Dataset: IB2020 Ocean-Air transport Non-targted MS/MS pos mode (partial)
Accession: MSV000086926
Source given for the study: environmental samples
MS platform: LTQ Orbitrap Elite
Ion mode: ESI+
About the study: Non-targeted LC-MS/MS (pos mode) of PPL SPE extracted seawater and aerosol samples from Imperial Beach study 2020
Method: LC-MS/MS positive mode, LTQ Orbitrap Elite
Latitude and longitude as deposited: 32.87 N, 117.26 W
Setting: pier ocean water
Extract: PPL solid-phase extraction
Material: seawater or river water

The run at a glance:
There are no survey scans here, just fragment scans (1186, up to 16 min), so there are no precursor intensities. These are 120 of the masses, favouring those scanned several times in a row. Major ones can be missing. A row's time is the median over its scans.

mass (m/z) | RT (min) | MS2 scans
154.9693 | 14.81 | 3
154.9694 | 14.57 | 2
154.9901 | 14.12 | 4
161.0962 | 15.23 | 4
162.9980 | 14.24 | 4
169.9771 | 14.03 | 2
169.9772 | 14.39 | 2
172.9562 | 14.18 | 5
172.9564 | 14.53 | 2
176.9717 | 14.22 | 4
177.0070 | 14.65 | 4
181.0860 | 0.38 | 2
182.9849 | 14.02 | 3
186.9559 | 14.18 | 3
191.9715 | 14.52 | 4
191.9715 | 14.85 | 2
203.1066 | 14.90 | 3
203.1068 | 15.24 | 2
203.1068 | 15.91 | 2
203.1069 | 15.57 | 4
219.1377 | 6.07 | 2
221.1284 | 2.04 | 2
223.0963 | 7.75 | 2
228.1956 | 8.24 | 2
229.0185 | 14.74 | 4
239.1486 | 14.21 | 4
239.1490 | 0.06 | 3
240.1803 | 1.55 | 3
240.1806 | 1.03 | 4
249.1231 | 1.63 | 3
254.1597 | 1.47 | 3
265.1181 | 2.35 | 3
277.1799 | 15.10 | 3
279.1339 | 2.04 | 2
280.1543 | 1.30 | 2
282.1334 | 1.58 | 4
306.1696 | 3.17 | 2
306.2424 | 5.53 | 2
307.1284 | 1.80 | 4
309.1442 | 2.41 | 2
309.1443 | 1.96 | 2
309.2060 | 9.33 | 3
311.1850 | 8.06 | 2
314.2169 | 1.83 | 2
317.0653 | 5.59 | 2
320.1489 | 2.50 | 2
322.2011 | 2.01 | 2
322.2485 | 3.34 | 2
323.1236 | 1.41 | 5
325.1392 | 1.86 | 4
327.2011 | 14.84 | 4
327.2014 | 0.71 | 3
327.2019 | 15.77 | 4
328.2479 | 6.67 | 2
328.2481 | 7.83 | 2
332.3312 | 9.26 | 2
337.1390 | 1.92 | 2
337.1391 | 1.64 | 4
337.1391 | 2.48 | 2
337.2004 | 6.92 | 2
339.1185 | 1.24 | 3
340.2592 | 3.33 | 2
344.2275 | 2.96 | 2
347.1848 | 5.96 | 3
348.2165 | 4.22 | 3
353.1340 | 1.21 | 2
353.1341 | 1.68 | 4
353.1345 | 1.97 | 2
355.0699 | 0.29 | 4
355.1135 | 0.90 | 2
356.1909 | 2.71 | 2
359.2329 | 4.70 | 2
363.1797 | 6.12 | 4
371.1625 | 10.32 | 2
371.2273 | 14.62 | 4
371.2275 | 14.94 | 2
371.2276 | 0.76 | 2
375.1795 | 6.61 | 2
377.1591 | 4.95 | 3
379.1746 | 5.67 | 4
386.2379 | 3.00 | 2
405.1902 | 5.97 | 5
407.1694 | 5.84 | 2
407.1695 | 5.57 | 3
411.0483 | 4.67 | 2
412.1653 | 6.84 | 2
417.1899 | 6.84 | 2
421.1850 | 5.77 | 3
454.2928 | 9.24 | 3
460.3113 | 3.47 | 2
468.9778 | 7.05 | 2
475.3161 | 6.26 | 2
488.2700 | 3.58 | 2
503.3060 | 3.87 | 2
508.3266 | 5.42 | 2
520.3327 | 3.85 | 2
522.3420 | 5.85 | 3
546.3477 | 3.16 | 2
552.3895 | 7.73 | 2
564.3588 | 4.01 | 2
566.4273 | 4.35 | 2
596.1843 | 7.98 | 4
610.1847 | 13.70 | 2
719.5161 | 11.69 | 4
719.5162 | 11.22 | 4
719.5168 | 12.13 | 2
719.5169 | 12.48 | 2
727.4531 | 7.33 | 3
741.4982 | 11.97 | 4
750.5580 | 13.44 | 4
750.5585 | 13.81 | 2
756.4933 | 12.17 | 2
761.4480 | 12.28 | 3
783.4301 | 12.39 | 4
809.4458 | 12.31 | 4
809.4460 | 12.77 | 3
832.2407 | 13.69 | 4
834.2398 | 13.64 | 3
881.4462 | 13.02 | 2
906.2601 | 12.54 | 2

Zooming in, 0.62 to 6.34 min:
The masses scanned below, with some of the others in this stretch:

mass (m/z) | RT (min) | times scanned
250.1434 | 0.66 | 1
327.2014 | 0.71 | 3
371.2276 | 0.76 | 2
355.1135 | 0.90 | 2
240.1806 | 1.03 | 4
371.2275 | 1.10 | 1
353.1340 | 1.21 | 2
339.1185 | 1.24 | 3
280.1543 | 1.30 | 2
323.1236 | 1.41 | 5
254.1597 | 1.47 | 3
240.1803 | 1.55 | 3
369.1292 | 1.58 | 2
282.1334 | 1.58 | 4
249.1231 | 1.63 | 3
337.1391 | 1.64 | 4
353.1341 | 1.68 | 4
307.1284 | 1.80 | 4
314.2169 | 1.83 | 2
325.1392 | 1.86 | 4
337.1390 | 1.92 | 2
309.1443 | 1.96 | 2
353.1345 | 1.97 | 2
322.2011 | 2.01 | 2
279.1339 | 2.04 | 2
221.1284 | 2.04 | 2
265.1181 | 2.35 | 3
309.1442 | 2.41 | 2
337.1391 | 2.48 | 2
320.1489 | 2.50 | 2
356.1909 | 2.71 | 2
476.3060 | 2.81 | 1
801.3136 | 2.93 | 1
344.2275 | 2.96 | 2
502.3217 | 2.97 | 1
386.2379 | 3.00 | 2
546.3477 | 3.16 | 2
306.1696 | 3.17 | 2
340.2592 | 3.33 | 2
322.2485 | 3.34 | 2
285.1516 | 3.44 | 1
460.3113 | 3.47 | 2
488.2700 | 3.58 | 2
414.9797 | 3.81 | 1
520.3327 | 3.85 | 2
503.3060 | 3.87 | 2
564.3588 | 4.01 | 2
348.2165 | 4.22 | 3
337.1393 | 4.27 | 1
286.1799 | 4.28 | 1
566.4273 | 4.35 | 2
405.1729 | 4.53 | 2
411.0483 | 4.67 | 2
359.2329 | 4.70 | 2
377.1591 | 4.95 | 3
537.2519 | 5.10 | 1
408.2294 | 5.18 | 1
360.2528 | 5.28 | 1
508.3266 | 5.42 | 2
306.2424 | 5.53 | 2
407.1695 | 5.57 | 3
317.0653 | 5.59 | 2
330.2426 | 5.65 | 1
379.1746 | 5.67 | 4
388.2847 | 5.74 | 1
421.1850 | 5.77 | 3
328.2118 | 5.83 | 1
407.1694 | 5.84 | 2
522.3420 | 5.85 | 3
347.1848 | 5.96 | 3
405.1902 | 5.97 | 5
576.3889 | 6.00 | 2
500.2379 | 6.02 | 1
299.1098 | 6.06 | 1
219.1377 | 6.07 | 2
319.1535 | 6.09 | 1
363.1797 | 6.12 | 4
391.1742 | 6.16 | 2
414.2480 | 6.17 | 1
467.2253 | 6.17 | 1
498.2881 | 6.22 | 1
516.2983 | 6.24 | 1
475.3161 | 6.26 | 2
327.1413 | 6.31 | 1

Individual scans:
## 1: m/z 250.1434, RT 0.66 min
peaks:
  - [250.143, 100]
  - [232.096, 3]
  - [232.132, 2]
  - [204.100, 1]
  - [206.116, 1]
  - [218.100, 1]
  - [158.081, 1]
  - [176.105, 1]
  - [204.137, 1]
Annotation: The ion is C14H20NO3+. Confidence 1.00.
Peak assignments:
  158.081 C7H12NO3+
  176.105 C11H14NO+
  204.100 C12H14NO2+
  204.137 C13H18NO+
  206.116 C12H16NO2+
  232.132 C14H18NO2+
  250.143 precursor

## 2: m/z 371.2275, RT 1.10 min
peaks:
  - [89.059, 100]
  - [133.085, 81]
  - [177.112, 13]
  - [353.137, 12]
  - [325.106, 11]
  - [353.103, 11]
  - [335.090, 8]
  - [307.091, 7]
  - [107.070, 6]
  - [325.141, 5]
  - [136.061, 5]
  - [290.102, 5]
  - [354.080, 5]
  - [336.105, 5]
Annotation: Low-mass fragments fit 133.085 C6H13O3+, 107.070 C4H11O3+, 89.059 C4H9O2+. Possible markers: 133.085 (polyethylene glycol unit), 89.059 (polyethylene glycol unit). Candidate ion formulas, none certain: C16H35O9+ 0.44.

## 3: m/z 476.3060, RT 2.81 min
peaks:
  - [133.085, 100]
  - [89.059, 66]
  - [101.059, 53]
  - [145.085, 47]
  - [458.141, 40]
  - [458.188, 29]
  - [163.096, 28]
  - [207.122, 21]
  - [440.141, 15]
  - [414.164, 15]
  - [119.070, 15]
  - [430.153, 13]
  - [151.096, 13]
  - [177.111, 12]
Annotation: Likely decaethylene glycol, OCCOCCOCCOCCOCCOCCOCCOCCOCCOCCO (C20H42O11, [M+NH4]+). Confidence 0.83. Class: Organooxygen compounds.
Peak assignments:
  89.059 C4H9O2+ (*CCOCCO)
  101.059 C5H9O2+
  119.070 C5H11O3+ (*COCCOCCO)
  133.085 C6H13O3+ (*CCOCCOCCO)
  145.085 C7H13O3+
  151.096 C6H15O4+ (*OCCOCCOCCO)
  163.096 C7H15O4+ (*COCCOCCOCCO)
  177.111 C8H17O4+ (*CCOCCOCCOCCO)
  207.122 C9H19O5+ (*COCCOCCOCCOCCO)
Chance of each structure for C20H42O11 [M+NH4]+:
  0.83 decaethylene glycol, OCCOCCOCCOCCOCCOCCOCCOCCOCCOCCO
  0.17 something else

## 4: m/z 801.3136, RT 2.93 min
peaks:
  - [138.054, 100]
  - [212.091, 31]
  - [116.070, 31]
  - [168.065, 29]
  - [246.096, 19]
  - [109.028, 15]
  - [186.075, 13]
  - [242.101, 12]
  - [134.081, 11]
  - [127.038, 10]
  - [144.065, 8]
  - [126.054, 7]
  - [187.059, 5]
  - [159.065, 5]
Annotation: Ion formula probably C32H53N2O21+. Confidence 0.65.
Peak assignments:
  109.028 C6H5O2+
  116.070 C5H10NO2+
  126.054 C6H8NO2+
  127.038 C6H7O3+
  134.081 C5H12NO3+
  138.054 C7H8NO2+
  144.065 C6H10NO3+
  159.065 C7H11O4+
  168.065 C8H10NO3+
  186.075 C8H12NO4+
  187.059 C8H11O5+
  212.091 C10H14NO4+
  242.101 C11H16NO5+
  246.096 C10H16NO6+

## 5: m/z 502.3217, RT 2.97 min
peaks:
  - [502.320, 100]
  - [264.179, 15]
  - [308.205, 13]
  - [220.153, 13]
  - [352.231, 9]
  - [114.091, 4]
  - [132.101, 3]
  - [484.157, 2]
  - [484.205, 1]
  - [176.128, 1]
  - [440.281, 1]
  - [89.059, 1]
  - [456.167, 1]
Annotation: Ion formula probably C22H48NO11+. Confidence 0.63.
Peak assignments:
  89.059 C4H9O2+
  114.091 C6H12NO+
  132.101 C6H14NO2+
  176.128 C8H18NO3+
  220.153 C10H22NO4+
  264.179 C12H26NO5+
  308.205 C14H30NO6+
  352.231 C16H34NO7+
  502.320 precursor
Chance of each structure for C22H47NO11 [M+H]+:
  0.09 OCCOCCOCCOCCNCCOCCOCCOCCOCCOCCOCCO
  0.07 OCCOCCOCCOCCOCCNCCOCCOCCOCCOCCOCCO
  0.03 OCCOCCOCCOCCOCCN(CCO)CCOCCOCCOCCOCCO (in silico)
  0.03 OCCOCCOCCOCCN(CCOCCOCCO)CCOCCOCCOCCO (in silico)
  0.78 something else

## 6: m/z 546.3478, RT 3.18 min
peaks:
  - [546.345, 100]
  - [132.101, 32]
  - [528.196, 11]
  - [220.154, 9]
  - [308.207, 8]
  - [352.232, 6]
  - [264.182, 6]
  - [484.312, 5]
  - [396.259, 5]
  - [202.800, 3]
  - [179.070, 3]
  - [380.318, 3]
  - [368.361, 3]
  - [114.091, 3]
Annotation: Ion formula probably C24H52NO12+. This scan alone may not settle the call. Confidence 0.72.
Peak assignments:
  114.091 C6H12NO+
  132.101 C6H14NO2+
  179.070 C10H11O3+
  220.154 C10H22NO4+
  352.232 C16H34NO7+
  546.345 precursor
Chance of each structure for C24H51NO12 [M+H]+:
  0.06 OCCOCCOCCOCCOCCOCCNCCOCCOCCOCCOCCOCCO
  0.05 OCCOCCOCCOCCNCCOCCOCCOCCOCCOCCOCCOCCO
  0.03 OCCOCCOCCOCCOCCNCCOCCOCCOCCOCCOCCOCCO
  0.86 something else

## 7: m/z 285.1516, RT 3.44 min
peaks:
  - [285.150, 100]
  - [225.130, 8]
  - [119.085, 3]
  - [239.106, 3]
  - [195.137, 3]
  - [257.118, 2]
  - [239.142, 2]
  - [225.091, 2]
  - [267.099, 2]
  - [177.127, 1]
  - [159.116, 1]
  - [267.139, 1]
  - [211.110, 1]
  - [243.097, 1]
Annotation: Losses from the precursor: H2O to 267.139, C2H4O2 to 225.130. Low-mass fragments fit 119.085 C9H11+.

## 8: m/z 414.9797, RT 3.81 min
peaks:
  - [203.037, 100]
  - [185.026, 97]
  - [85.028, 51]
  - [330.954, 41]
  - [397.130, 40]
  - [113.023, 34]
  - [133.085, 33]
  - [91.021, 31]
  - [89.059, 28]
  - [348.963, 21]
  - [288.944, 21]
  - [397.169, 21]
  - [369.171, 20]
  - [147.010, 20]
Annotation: Low-mass fragments fit 133.085 C6H13O3+, 113.023 C5H5O3+, 89.059 C4H9O2+, 85.028 C4H5O2+. Possible markers: 133.085 (polyethylene glycol unit), 89.059 (polyethylene glycol unit).

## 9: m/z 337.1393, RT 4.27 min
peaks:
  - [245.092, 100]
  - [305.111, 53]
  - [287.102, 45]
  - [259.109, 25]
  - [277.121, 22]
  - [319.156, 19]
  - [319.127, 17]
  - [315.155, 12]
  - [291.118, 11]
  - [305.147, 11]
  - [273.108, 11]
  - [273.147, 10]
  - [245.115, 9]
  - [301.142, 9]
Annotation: Losses from the precursor: H2O to 319.127, CH4O to 305.111. Candidate ion formulas, none certain: C16H21N2O6+ 0.82. If right, neutral C16H20N2O6, [M+H]+. Assuming C16H21N2O6+: assigned product ions: 319.127 C16H19N2O5+, 305.111 C15H17N2O5+, 287.102 C15H15N2O4+, 245.115 C15H17O3+, 245.092 C13H13N2O3+.

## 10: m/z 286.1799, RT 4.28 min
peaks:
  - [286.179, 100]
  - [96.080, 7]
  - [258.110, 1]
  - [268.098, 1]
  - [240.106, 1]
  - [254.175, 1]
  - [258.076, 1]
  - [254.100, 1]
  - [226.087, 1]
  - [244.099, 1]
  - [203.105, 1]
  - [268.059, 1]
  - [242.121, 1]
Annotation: Ion formula probably C18H24NO2+. Confidence 0.73.
Peak assignments:
  96.080 C6H10N+
  286.179 precursor

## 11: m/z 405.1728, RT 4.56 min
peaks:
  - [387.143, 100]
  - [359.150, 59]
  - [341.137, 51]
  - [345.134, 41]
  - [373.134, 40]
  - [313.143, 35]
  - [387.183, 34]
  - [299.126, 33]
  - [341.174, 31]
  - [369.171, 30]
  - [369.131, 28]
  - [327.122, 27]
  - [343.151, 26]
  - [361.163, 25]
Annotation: The ion is C16H30NaO10+. This ion alone may not settle the call.

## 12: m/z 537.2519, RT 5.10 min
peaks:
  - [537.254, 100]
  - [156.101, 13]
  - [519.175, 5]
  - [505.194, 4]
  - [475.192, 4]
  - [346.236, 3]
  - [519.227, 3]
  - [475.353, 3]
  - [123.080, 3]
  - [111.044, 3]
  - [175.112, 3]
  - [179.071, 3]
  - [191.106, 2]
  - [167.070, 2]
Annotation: Low-mass fragments fit 156.101 C8H14NO2+, 123.080 C8H11O+, 111.044 C6H7O2+.

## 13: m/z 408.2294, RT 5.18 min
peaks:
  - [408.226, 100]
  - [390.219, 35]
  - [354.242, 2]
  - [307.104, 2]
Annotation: Ion formula probably C23H35ClNO3+. Confidence 0.52.
Peak assignments:
  354.242 C23H32NO2+
  390.219 C23H33ClNO2+
  408.226 precursor
Chance of each structure for C23H34ClNO3 [M+H]+:
  0.37 Pinnarine, CC1=CCC2CCCC3(CCCC3C(C)C=CC(O)C=C(Cl)CCOC1=O)N2
  0.04 CCCCCC(O)c1ccc(N2CCC(Cl)C2CC=CCCCC(=O)O)cc1
  0.59 something else

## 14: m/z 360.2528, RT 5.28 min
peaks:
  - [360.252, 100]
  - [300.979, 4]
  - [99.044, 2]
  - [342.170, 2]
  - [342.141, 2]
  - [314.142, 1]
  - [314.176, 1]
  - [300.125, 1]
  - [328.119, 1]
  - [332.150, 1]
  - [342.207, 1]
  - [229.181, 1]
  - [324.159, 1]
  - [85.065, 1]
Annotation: Low-mass fragments fit 99.044 C5H7O2+, 85.065 C5H9O+.

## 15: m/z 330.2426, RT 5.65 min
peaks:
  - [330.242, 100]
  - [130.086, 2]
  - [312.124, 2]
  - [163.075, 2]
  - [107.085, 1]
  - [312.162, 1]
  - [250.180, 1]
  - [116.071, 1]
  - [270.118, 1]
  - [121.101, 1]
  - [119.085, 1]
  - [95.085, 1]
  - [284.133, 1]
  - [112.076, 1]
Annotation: Ion formula probably C21H32NO2+. Confidence 0.59.
Peak assignments:
  95.085 C7H11+
  107.085 C8H11+
  112.076 C6H10NO+
  116.071 C5H10NO2+
  119.085 C9H11+
  121.101 C9H13+
  130.086 C6H12NO2+
  163.075 C10H11O2+
  330.242 precursor

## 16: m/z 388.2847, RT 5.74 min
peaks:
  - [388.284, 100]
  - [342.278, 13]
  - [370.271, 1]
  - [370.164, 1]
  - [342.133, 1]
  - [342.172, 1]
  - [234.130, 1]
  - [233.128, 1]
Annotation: Ion C24H38NO3+, likely [M+H]+ of C24H37NO3; structure open. Confidence 0.86. Class: Steroids and steroid derivatives.
Peak assignments:
  342.278 C23H36NO+
  388.284 precursor
Chance of each structure for C24H37NO3 [M+H]+:
  0.34 CC(C)CN1CC2=C(CCC3C2(C)CCC2C(C)(C(=O)O)CCCC23C)C1=O
  0.17 CC(C)CN1CC2=C(C1=O)C1(C)CCC3C(C)(C(=O)O)CCCC3(C)C1CC2
  0.11 CC1(C)CCC2(CCC3C4CCC5NC(=O)CCC5(C)C4CCC32C)OC1=O
  0.38 something else

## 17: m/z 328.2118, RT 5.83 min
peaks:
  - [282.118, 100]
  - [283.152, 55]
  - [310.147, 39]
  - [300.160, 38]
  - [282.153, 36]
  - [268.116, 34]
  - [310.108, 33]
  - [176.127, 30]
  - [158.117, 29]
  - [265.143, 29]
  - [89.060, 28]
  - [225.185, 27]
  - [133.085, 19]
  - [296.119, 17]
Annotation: Ion formula probably C17H30NO5+. This ion alone may not settle the call.

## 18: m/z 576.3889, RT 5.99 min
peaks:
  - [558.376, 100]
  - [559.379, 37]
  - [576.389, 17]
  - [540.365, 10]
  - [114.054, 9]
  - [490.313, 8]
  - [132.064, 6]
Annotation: Ion formula probably C33H54NO7+. Confidence 0.88.
Peak assignments:
  114.054 C5H8NO2+
  132.064 C5H10NO3+
  490.313 C28H44NO6+
  540.365 C33H50NO5+
  558.376 C33H52NO6+
  576.389 precursor

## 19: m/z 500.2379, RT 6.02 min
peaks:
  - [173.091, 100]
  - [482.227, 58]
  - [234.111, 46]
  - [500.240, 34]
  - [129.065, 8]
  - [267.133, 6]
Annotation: Ion formula probably C26H34N3O7+. Confidence 0.66. Class: Benzene and substituted derivatives.
Peak assignments:
  129.065 C5H9N2O2+
  173.091 C7H13N2O3+
  234.111 C13H16NO3+
  267.133 C13H19N2O4+
  482.227 C26H32N3O6+
  500.240 precursor

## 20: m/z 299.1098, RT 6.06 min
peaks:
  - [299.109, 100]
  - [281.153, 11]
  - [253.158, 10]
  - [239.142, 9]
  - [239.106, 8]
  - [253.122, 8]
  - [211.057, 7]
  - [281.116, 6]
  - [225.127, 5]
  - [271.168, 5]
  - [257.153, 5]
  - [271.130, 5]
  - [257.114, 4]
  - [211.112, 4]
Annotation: Likely calcium adduct ion: CaC12H23N2O2S+. Confidence 0.62.

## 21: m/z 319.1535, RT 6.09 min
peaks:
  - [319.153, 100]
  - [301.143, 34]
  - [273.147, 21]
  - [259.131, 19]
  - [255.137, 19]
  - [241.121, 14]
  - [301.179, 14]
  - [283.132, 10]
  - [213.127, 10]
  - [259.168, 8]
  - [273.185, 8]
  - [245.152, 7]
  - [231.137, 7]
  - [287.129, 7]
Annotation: Ion C18H23O5+, likely [M+H]+ of C18H22O5; structure open. Confidence 0.88.
Peak assignments:
  213.127 C15H17O+
  231.137 C15H19O2+
  241.121 C16H17O2+
  245.152 C16H21O2+
  255.137 C17H19O2+
  259.131 C16H19O3+
  273.147 C17H21O3+
  283.132 C18H19O3+
  319.153 precursor

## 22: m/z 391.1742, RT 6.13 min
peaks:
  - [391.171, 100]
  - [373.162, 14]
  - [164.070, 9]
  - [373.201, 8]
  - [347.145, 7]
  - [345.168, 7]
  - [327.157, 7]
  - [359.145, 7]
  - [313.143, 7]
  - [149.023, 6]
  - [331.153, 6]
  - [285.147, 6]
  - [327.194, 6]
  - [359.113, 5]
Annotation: Losses from the precursor: H2O to 373.162, CH2O2 to 345.168, CH2O2 + H2O to 327.157.

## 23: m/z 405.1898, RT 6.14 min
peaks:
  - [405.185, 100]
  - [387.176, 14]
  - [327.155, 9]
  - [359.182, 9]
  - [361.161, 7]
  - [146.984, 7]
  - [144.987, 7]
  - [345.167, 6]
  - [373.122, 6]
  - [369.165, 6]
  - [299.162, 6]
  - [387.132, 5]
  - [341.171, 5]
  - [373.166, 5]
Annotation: Losses from the precursor: CH2O2 to 359.182, C2H4O2 to 345.167, CH2O2 + H2O to 341.171.

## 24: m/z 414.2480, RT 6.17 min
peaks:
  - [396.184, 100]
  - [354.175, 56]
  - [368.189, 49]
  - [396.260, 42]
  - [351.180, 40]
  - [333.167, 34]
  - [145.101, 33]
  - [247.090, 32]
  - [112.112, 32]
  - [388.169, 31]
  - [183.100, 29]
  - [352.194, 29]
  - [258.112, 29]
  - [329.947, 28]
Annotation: Ion formula probably C21H36NO7+. This scan alone may not settle the call.

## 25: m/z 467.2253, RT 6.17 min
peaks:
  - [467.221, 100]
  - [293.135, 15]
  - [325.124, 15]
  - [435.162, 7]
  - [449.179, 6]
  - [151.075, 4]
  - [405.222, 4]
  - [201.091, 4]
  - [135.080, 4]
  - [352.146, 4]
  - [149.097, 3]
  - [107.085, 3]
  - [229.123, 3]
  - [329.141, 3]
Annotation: Low-mass fragments fit 151.075 C9H11O2+, 135.080 C9H11O+, 107.085 C8H11+.

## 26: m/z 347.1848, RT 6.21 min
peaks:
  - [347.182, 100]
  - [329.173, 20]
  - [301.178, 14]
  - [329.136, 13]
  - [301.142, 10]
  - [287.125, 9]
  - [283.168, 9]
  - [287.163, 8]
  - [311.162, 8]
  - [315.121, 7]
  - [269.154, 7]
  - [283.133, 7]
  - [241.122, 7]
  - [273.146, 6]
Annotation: Ion C20H27O5+, likely [M+H]+ of C20H26O5; structure open. Confidence 0.73.
Peak assignments:
  241.122 C16H17O2+
  283.168 C19H23O2+
  287.163 C18H23O3+
  301.142 C18H21O4+
  301.178 C19H25O3+
  311.162 C20H23O3+
  329.173 C20H25O4+
  347.182 precursor

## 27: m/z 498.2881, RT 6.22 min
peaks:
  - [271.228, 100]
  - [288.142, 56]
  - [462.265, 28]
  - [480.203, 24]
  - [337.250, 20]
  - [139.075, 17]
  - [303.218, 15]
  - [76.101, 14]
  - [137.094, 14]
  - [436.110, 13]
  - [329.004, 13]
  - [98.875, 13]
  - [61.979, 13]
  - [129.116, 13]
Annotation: Ion formula probably C26H44NO6S+. Confidence 0.73.
Peak assignments:
  139.075 C8H11O2+
  271.228 C19H29N+•
  288.142 C13H22NO6+
  303.218 C19H29NO2+•
  462.265 C26H40NO4S+

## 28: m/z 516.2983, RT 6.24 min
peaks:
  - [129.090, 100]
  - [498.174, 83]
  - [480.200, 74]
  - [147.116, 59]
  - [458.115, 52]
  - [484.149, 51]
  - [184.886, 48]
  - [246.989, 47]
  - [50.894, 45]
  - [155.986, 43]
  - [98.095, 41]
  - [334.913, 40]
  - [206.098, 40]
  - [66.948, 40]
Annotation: Ion formula probably C26H46NO7S+. This ion alone may not settle the call.

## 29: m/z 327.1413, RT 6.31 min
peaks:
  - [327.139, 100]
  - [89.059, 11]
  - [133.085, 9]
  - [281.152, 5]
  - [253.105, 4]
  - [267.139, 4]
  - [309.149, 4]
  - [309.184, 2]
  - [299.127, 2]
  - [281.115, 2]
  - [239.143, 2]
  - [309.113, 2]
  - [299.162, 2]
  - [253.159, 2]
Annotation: Ion formula probably C14H24NaO7+. This scan alone may not settle the call.

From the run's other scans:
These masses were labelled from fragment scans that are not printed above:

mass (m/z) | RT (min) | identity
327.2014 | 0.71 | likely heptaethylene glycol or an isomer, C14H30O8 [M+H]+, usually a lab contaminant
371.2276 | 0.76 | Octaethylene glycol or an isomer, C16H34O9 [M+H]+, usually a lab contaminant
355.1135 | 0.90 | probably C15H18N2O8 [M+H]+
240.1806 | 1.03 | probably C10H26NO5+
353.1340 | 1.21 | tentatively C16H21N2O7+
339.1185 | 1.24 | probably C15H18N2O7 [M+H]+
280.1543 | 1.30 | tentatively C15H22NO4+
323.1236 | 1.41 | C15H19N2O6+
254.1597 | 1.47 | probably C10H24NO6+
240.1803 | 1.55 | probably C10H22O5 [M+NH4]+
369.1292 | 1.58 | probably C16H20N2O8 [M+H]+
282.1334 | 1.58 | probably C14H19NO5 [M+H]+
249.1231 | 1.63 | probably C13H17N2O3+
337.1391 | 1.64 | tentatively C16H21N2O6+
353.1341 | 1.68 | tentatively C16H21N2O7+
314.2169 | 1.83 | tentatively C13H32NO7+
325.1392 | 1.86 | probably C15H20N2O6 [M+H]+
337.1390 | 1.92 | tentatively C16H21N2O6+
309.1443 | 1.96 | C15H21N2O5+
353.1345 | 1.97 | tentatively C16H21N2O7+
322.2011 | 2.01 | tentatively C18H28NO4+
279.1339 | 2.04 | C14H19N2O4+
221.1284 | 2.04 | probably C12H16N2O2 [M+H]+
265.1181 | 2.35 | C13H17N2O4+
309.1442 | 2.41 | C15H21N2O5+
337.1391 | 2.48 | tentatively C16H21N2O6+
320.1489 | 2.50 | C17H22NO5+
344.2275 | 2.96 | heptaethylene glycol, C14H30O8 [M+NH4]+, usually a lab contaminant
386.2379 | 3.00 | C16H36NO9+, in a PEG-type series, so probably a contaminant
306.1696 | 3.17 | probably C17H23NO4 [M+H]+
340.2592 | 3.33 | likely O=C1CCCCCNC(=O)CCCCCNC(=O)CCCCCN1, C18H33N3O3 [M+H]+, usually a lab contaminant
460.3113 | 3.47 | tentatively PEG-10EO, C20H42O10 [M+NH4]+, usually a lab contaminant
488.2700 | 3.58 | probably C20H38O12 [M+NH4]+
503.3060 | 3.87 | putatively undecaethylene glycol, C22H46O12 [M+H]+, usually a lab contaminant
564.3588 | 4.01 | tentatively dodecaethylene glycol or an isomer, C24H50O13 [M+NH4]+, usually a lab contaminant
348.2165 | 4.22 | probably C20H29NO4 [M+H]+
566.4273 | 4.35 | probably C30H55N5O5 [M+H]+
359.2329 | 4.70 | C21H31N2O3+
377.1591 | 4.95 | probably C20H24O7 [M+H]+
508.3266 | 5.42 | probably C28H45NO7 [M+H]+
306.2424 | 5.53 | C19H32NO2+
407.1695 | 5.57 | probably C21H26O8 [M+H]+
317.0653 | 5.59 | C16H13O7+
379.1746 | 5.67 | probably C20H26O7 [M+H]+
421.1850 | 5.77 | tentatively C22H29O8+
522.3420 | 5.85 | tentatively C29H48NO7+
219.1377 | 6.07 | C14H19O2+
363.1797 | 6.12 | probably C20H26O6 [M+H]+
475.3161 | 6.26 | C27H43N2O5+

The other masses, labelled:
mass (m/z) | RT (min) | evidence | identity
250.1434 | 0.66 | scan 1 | C14H20NO3+
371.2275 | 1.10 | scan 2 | unknown
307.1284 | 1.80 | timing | probably [M+H-H2O]+ of the molecule that gives 325.1392 (C15H20N2O6)
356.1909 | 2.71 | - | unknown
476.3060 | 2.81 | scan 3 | likely decaethylene glycol, C20H42O11 [M+NH4]+, usually a lab contaminant
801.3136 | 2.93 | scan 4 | tentatively C32H53N2O21+
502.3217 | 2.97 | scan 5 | tentatively C22H48NO11+, in a PEG-type series, so probably a contaminant
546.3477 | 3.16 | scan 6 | tentatively C24H52NO12+, in a PEG-type series, so probably a contaminant
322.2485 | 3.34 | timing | probably [M+H-H2O]+ of the molecule that gives 340.2592 (likely O=C1CCCCCNC(=O)CCCCCNC(=O)CCCCCN1), usually a lab contaminant
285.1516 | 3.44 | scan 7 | unknown
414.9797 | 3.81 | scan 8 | unknown
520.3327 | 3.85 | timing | probably [M+NH4]+ of the molecule that gives 503.3060 (putatively undecaethylene glycol), usually a lab contaminant
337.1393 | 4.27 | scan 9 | unknown
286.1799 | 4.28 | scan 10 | tentatively C18H24NO2+
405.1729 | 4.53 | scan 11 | probably C16H30NaO10+
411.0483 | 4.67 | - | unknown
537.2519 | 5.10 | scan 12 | unknown
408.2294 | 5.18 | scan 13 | tentatively C23H35ClNO3+
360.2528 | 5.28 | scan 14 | unknown
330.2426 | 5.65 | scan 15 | tentatively C21H32NO2+
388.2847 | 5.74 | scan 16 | probably C24H37NO3 [M+H]+
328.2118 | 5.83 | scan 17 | tentatively C17H30NO5+
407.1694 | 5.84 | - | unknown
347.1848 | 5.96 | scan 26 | probably C20H26O5 [M+H]+
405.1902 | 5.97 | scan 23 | unknown
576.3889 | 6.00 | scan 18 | tentatively C33H54NO7+
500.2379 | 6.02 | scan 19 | tentatively C26H34N3O7+
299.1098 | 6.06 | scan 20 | probably a calcium adduct ion
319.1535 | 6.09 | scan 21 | probably C18H22O5 [M+H]+
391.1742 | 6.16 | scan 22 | unknown
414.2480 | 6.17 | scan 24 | tentatively C21H36NO7+
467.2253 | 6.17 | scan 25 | unknown
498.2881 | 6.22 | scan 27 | tentatively C26H44NO6S+
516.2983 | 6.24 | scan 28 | tentatively C26H46NO7S+
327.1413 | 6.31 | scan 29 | tentatively C14H24NaO7+

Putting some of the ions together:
- At 1.86 min, 2 masses probably come from one molecule, C15H20N2O6: 325.1392 [M+H]+ and 307.1284 [M+H-H2O]+.
- At 3.33 min, 2 masses probably come from one molecule, likely O=C1CCCCCNC(=O)CCCCCNC(=O)CCCCCN1 (C18H33N3O3), usually a lab contaminant: 340.2592 [M+H]+ and 322.2485 [M+H-H2O]+.
- At 3.87 min, 2 masses probably come from one molecule, putatively undecaethylene glycol (C22H46O12), usually a lab contaminant: 503.3060 [M+H]+ and 520.3327 [M+NH4]+.